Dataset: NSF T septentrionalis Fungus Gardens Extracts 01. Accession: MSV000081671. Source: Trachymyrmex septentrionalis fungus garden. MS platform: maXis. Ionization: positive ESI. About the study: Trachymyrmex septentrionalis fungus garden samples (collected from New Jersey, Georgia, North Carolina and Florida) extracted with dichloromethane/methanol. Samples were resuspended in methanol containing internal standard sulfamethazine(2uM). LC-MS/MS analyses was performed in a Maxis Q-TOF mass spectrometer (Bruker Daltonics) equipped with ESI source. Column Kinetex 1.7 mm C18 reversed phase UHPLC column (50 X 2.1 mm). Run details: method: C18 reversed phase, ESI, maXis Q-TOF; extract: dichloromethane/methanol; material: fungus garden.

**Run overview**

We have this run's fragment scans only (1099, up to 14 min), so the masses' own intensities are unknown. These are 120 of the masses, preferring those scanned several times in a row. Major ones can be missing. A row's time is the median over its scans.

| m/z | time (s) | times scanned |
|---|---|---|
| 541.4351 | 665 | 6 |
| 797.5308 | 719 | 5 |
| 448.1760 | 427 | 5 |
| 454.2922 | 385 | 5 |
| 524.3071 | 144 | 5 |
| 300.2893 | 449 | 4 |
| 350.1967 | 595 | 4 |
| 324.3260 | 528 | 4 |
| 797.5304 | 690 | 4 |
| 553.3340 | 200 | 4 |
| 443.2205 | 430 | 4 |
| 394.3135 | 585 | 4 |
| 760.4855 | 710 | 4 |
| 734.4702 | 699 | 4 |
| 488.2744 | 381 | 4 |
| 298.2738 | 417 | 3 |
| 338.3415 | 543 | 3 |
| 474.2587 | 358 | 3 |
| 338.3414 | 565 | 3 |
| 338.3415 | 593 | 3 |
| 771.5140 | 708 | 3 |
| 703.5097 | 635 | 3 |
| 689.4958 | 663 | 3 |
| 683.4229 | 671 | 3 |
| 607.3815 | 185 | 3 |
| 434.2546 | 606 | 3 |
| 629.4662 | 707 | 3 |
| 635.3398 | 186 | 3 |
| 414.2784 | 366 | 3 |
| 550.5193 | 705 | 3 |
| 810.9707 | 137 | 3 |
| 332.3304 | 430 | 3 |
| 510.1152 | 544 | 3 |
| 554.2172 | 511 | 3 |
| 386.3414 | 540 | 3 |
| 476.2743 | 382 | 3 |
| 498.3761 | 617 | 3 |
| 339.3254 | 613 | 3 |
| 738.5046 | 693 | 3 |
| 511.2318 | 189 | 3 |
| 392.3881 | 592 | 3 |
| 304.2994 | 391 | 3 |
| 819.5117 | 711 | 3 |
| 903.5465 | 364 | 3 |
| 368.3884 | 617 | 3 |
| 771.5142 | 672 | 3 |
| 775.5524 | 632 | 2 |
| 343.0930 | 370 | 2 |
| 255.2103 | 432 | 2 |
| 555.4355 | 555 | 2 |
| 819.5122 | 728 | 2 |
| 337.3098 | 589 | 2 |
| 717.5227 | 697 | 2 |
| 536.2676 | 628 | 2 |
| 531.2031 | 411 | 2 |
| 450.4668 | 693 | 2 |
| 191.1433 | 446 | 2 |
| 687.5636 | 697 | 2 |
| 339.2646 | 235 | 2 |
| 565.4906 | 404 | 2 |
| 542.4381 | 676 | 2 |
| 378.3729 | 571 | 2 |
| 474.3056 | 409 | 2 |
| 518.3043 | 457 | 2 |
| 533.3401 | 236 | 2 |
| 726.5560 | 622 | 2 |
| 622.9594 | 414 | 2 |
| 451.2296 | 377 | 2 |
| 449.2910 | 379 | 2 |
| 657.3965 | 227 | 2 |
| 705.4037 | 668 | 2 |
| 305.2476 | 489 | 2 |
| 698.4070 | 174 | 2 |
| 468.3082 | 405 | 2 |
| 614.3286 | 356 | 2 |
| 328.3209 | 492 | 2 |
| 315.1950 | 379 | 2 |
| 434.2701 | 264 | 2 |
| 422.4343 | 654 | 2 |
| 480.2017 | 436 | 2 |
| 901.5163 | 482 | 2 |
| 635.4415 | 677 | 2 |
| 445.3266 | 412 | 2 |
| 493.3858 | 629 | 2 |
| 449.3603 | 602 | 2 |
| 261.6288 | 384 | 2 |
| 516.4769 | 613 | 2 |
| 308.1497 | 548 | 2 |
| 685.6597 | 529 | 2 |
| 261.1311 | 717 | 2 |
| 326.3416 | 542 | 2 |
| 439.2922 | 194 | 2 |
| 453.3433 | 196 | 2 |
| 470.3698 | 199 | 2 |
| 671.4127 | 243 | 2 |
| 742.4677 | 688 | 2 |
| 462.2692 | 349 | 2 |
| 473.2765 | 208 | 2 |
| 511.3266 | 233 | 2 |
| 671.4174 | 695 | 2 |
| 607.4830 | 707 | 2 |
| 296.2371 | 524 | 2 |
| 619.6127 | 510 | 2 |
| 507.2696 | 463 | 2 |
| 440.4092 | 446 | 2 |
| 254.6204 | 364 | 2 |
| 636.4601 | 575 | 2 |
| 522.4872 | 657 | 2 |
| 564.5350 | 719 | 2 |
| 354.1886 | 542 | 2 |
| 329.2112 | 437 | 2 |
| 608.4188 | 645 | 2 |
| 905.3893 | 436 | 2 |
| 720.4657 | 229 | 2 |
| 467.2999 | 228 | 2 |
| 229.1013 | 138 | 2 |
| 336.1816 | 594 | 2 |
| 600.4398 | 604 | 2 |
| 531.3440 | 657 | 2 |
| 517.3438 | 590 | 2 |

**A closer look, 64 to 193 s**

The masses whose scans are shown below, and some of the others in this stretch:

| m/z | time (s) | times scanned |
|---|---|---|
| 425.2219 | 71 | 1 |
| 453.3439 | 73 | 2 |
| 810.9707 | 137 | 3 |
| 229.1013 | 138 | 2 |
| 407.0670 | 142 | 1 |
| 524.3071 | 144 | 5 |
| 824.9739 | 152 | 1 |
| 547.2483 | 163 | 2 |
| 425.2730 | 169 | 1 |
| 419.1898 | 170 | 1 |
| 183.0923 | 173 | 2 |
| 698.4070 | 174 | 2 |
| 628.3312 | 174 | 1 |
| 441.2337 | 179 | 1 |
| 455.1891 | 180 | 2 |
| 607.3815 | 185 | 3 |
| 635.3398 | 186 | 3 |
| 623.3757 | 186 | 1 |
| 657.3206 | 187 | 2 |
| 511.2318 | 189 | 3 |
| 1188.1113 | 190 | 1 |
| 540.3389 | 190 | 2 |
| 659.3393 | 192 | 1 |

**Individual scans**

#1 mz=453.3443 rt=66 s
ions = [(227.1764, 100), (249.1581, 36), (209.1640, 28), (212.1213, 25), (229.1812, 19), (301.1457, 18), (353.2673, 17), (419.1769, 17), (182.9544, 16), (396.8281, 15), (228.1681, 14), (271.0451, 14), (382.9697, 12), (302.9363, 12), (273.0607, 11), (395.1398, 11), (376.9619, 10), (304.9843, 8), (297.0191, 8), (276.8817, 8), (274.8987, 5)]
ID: Ion formula probably C24H45N4O4+. A better scan would help confirm this.

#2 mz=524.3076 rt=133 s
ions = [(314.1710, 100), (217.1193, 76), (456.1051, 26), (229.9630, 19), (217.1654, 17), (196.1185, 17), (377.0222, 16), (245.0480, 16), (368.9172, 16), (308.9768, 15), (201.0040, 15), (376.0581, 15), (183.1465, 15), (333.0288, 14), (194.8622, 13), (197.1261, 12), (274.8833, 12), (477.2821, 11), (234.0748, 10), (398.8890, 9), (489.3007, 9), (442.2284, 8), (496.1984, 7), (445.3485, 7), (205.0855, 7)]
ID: Ion formula probably C25H42N5O7+. This spectrum alone may not be enough to confirm it.

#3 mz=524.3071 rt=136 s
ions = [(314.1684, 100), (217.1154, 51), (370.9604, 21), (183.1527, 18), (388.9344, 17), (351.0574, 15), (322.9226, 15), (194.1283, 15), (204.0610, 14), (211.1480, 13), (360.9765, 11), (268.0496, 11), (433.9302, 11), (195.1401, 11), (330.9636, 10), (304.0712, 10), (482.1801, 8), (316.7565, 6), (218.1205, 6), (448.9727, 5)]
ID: Ion formula probably C25H42N5O7+. This spectrum alone may not be enough to confirm it.

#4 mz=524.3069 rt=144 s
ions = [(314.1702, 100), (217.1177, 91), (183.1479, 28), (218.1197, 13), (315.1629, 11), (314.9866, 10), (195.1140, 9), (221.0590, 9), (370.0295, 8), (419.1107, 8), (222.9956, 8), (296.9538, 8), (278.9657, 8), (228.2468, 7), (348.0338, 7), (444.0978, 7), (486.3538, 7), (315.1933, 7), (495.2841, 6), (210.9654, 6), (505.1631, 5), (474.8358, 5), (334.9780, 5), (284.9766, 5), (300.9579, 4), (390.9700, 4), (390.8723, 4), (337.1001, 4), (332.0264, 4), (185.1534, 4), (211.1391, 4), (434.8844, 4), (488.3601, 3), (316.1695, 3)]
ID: C25H42N5O7+; most likely C25H41N5O7 as [M+H]+. No structure assigned. Likely class: Polypeptides. A better scan would help confirm this.
Fragment ions: 315.1629 = C22H21NO+•; 314.1702 = C14H24N3O5+; 221.0590 = C15H9O2+; 217.1177 = C9H17N2O4+
Structure candidates for C25H41N5O7 [M+H]+, most likely first: CCC(C)C(NC(=O)C1CCCN1)C(=O)N1CCCC1C(=O)N1CCCC1C(=O)NC(C(=O)O)C(C)O (in silico) (0.13); CC(C)CC(NC(=O)C1CCCN1)C(=O)N1CCCC1C(=O)N1CCCC1C(=O)NC(C(=O)O)C(C)O (in silico) (0.07); something else (0.80)

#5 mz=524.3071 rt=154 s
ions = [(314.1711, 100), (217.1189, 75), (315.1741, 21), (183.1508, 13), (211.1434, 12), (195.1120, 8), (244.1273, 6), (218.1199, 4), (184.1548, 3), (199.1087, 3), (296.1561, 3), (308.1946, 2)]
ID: C25H42N5O7+; most likely C25H41N5O7 as [M+H]+. No structure assigned. Likely class: Polypeptides.
Fragment ions: 314.1711 = C14H24N3O5+; 217.1189 = C9H17N2O4+; 211.1434 = C11H19N2O2+; 195.1120 = C10H15N2O2+
Structure candidates for C25H41N5O7 [M+H]+, most likely first: CCC(C)C(NC(=O)C1CCCN1)C(=O)N1CCCC1C(=O)N1CCCC1C(=O)NC(C(=O)O)C(C)O (in silico) (0.16); CC(C)CC(NC(=O)C1CCCN1)C(=O)N1CCCC1C(=O)N1CCCC1C(=O)NC(C(=O)O)C(C)O (in silico) (0.08); something else (0.76)

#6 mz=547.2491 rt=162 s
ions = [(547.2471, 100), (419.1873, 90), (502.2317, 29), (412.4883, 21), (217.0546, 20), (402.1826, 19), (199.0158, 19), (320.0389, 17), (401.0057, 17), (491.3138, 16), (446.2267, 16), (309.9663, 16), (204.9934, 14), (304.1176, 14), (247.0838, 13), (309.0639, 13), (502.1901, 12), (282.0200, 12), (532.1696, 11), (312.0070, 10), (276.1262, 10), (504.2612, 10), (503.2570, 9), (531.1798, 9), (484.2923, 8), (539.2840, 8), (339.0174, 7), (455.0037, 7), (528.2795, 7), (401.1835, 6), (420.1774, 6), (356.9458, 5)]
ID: C23H36N6NaO8+; most likely C23H36N6O8 as [M+Na]+. No structure assigned. Another ion of the same compound would help confirm this.
Fragment ions: 547.2471 = C23H36N6NaO8+ precursor; 503.2570 = C22H36N6NaO6+; 502.1901 = C21H29N5NaO8+; 446.2267 = C21H33N3NaO6+; 304.1176 = C16H18NO5+; 282.0200 = C7H7N4NaO7+•; 276.1262 = C18H16N2O+•; 247.0838 = C14H12N2NaO+; 217.0546 = C4H10N4NaO5+

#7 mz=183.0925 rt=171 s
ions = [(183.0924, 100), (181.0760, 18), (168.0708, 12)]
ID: Ion formula probably C12H11N2+. A better scan would help confirm this.

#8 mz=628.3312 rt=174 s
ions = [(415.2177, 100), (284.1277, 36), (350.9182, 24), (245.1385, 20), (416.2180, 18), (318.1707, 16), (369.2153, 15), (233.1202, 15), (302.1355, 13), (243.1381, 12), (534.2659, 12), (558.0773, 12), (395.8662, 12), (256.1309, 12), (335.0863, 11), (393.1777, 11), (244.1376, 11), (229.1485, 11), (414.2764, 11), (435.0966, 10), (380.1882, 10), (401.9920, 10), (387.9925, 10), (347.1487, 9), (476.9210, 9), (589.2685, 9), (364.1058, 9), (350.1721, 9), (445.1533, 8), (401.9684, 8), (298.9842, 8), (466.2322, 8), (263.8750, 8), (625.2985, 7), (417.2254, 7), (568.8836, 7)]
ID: Ranked ion formulas (unconfirmed): C31H50NO12+ 0.22.

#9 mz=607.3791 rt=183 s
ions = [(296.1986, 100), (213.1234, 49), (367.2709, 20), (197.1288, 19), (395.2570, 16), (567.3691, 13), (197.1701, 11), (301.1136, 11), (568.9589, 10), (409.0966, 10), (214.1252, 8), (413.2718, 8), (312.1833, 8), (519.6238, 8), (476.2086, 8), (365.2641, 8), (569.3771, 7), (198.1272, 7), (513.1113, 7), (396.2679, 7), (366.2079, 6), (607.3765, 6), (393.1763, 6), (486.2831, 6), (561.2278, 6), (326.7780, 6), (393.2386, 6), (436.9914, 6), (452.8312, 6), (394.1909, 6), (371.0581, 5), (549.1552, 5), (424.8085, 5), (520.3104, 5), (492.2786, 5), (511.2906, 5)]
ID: Tentatively CC(C)C(NC(=O)C1CCCN1)C(=O)NC(C(=O)NC(C(=O)N1CCCC1C(=O)N1CCCC1C(=O)O)C(C)C)C(C)C or a related isomer (C30H50N6O7, [M+H]+). Likely class: Polypeptides. A better scan would help confirm this.
Fragment ions: 607.3765 = C30H51N6O7+ precursor; 520.3104 = C26H42N5O6+; 511.2906 = C28H39N4O5+; 413.2718 = C15H37N6O7+; 395.2570 = C26H35O3+; 393.2386 = C21H33N2O5+; 393.1763 = C18H25N4O6+; 367.2709 = C19H35N4O3+; 301.1136 = C11H17N4O6+; 213.1234 = C10H17N2O3+; 198.1272 = C14H16N+; 197.1288 = C10H17N2O2+

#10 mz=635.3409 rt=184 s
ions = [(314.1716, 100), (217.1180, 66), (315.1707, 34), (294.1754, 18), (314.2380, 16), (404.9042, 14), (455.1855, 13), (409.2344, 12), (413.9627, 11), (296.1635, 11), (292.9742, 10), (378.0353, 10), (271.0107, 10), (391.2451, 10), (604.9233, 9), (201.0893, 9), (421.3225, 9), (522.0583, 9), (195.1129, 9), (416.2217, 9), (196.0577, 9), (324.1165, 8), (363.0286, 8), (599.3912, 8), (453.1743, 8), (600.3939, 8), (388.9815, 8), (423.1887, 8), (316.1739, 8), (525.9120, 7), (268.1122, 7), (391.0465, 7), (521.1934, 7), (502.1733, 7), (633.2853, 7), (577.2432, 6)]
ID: C30H47N6O9+; most likely C30H46N6O9 as [M+H]+. No structure assigned. A better scan would help confirm this.
Fragment ions: 421.3225 = C28H41N2O+; 416.2217 = C27H30NO3+; 315.1707 = C18H23N2O3+; 314.1716 = C14H24N3O5+; 296.1635 = C19H22NO2+; 268.1122 = C20H14N+; 217.1180 = C9H17N2O4+; 195.1129 = C10H15N2O2+
Structure candidates for C30H46N6O9 [M+H]+, most likely first: CC(C)CC(NC(=O)C1CCCN1C(=O)C1CCC(=O)N1)C(=O)N1CCCC1C(=O)N1CCCC1C(=O)NC(C(=O)O)C(C)O (in silico) (0.11); something else (0.89)

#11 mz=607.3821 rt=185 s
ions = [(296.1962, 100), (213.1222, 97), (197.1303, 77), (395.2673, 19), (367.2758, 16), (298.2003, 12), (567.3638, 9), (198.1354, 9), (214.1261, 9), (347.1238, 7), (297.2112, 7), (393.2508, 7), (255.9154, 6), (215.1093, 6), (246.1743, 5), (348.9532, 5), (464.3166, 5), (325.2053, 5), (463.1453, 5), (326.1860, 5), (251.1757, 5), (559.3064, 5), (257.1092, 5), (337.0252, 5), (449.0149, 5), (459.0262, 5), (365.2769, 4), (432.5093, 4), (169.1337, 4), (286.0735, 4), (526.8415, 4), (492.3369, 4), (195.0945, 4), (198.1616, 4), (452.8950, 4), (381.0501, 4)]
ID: Tentatively CC(C)C(NC(=O)C1CCCN1)C(=O)NC(C(=O)NC(C(=O)N1CCCC1C(=O)N1CCCC1C(=O)O)C(C)C)C(C)C or a related isomer (C30H50N6O7, [M+H]+). Likely class: Polypeptides.
Fragment ions: 492.3369 = C22H46N5O7+; 367.2758 = C24H35N2O+; 347.1238 = C17H19N2O6+; 326.1860 = C19H24N3O2+; 296.1962 = C15H26N3O3+; 257.1092 = C6H17N4O7+; 251.1757 = C14H23N2O2+; 169.1337 = C9H17N2O+

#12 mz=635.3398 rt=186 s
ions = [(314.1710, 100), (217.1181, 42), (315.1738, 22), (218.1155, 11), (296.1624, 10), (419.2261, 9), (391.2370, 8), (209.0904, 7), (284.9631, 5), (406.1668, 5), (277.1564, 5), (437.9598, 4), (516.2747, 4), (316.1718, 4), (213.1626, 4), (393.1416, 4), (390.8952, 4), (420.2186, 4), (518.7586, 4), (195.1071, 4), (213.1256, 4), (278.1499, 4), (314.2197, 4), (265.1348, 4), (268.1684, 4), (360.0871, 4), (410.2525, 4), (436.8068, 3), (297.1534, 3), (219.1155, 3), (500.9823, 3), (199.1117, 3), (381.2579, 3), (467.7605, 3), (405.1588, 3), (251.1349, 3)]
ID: C30H47N6O9+; most likely C30H46N6O9 as [M+H]+. No structure assigned. A better scan would help confirm this.
Fragment ions: 391.2370 = C25H31N2O2+; 316.1718 = C10H26N3O8+; 314.1710 = C14H24N3O5+; 217.1181 = C9H17N2O4+; 213.1626 = C16H21+
Structure candidates for C30H46N6O9 [M+H]+, most likely first: CC(C)CC(NC(=O)C1CCCN1C(=O)C1CCC(=O)N1)C(=O)N1CCCC1C(=O)N1CCCC1C(=O)NC(C(=O)O)C(C)O (in silico) (0.11); something else (0.89)

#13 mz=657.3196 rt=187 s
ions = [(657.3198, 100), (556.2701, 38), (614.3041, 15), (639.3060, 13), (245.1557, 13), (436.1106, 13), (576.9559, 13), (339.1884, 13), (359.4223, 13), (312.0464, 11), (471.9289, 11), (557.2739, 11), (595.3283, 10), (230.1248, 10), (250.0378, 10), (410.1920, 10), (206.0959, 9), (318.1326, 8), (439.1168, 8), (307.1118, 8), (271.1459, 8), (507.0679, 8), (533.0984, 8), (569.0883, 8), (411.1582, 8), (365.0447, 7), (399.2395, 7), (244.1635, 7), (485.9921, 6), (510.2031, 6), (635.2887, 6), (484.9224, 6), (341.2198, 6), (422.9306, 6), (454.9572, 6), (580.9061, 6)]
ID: Comes out with scan 10, and together they fit one molecule, C30H46N6O9, as [M+H]+ there and [M+Na]+ here. The ion is then C30H46N6NaO9+.

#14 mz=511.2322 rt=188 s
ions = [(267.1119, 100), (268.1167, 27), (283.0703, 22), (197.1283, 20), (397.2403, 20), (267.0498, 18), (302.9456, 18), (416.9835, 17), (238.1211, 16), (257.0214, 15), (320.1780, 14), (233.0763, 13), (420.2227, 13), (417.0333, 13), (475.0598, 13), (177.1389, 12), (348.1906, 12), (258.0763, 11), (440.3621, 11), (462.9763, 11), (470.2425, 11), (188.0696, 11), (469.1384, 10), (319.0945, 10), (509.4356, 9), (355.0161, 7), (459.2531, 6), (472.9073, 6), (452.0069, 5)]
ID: Ion formula probably C28H32N4NaO4+. Another ion of the same compound would help confirm this.
Fragment ions: 320.1780 = C22H24O2+•; 283.0703 = C15H11N2O4+; 267.1119 = C16H15N2O2+; 258.0763 = C14H12NO4+; 233.0763 = C9H12N3NaO3+•; 197.1283 = C10H17N2O2+; 188.0696 = C11H10NO2+; 177.1389 = C11H17N2+

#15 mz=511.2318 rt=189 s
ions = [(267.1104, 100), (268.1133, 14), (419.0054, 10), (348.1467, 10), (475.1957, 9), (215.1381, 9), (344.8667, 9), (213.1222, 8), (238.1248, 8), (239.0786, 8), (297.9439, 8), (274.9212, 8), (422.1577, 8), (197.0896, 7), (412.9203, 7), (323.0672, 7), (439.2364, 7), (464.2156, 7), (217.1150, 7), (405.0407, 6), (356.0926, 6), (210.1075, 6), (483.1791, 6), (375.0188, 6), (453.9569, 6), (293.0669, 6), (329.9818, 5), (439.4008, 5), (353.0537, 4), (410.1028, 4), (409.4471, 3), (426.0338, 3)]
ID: Ion formula probably C28H32N4NaO4+. Another ion of the same compound would help confirm this.
Fragment ions: 439.2364 = C27H32N2NaO2+; 356.0926 = C22H14NO4+; 353.0537 = C19H10N2NaO4+; 348.1467 = C22H19N3Na+; 323.0672 = C20H12NaO3+; 267.1104 = C14H16N2NaO2+; 239.0786 = C12H12N2NaO2+; 217.1150 = C7H18N2NaO4+; 215.1381 = C10H19N2O3+; 213.1222 = C10H17N2O3+; 197.0896 = C7H14N2NaO3+

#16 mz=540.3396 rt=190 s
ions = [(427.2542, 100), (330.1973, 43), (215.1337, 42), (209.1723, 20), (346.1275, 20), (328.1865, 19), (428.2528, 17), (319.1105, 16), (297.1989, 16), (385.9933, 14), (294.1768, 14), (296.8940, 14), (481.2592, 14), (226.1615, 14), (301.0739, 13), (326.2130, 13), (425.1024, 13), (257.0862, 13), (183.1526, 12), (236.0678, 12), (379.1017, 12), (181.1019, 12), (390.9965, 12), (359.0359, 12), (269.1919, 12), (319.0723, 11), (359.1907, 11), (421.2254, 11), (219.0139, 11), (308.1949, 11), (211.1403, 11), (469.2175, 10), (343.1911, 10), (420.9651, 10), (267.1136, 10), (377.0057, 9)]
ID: Ion formula probably C26H46N5O7+.

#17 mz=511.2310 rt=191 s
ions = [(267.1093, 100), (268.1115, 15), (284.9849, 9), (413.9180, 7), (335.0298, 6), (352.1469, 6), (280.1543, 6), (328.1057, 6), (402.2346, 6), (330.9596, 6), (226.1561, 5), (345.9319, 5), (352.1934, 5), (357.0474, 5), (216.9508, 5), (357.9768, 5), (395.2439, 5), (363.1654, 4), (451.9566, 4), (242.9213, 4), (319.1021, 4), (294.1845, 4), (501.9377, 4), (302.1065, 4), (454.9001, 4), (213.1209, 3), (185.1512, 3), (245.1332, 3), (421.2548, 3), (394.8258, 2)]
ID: The ion is C28H32N4NaO4+. Another ion of the same compound would help confirm this.
Fragment ions: 328.1057 = C18H15N3NaO2+; 280.1543 = C15H22NO4+; 226.1561 = C14H21NNa+

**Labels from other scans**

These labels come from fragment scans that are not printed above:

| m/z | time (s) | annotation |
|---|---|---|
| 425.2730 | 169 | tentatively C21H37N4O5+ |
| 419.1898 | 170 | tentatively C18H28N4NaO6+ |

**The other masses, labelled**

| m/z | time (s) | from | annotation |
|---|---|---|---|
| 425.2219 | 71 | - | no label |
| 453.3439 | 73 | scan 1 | tentatively C24H45N4O4+ |
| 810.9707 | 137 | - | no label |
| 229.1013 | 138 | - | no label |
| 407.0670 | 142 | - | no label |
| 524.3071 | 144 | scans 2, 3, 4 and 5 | probably C25H41N5O7 [M+H]+ |
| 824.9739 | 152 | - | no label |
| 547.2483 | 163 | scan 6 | probably C23H36N6O8 [M+Na]+ |
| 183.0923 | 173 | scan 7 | tentatively C12H11N2+ |
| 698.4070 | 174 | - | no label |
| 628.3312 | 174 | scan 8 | no label |
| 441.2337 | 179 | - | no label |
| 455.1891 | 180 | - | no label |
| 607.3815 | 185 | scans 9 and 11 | tentatively CC(C)C(NC(=O)C1CCCN1)C(=O)NC(C(=O)NC(C(=O)N1CCCC1C(=O)N1CCCC1C(=O)O)C(C)C)C(C)C or an isomer, C30H50N6O7 [M+H]+ |
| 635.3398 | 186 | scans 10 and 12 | probably C30H46N6O9 [M+H]+ |
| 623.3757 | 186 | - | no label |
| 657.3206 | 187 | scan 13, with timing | probably [M+Na]+ of the molecule that gives 635.3398 (C30H46N6O9) |
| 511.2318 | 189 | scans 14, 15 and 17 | tentatively C28H32N4NaO4+ |
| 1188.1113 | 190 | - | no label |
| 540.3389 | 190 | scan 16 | tentatively C26H46N5O7+ |
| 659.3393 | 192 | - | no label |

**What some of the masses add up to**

- At 186 s, 2 masses probably come from one molecule, C30H46N6O9: 635.3398 [M+H]+ and 657.3206 [M+Na]+.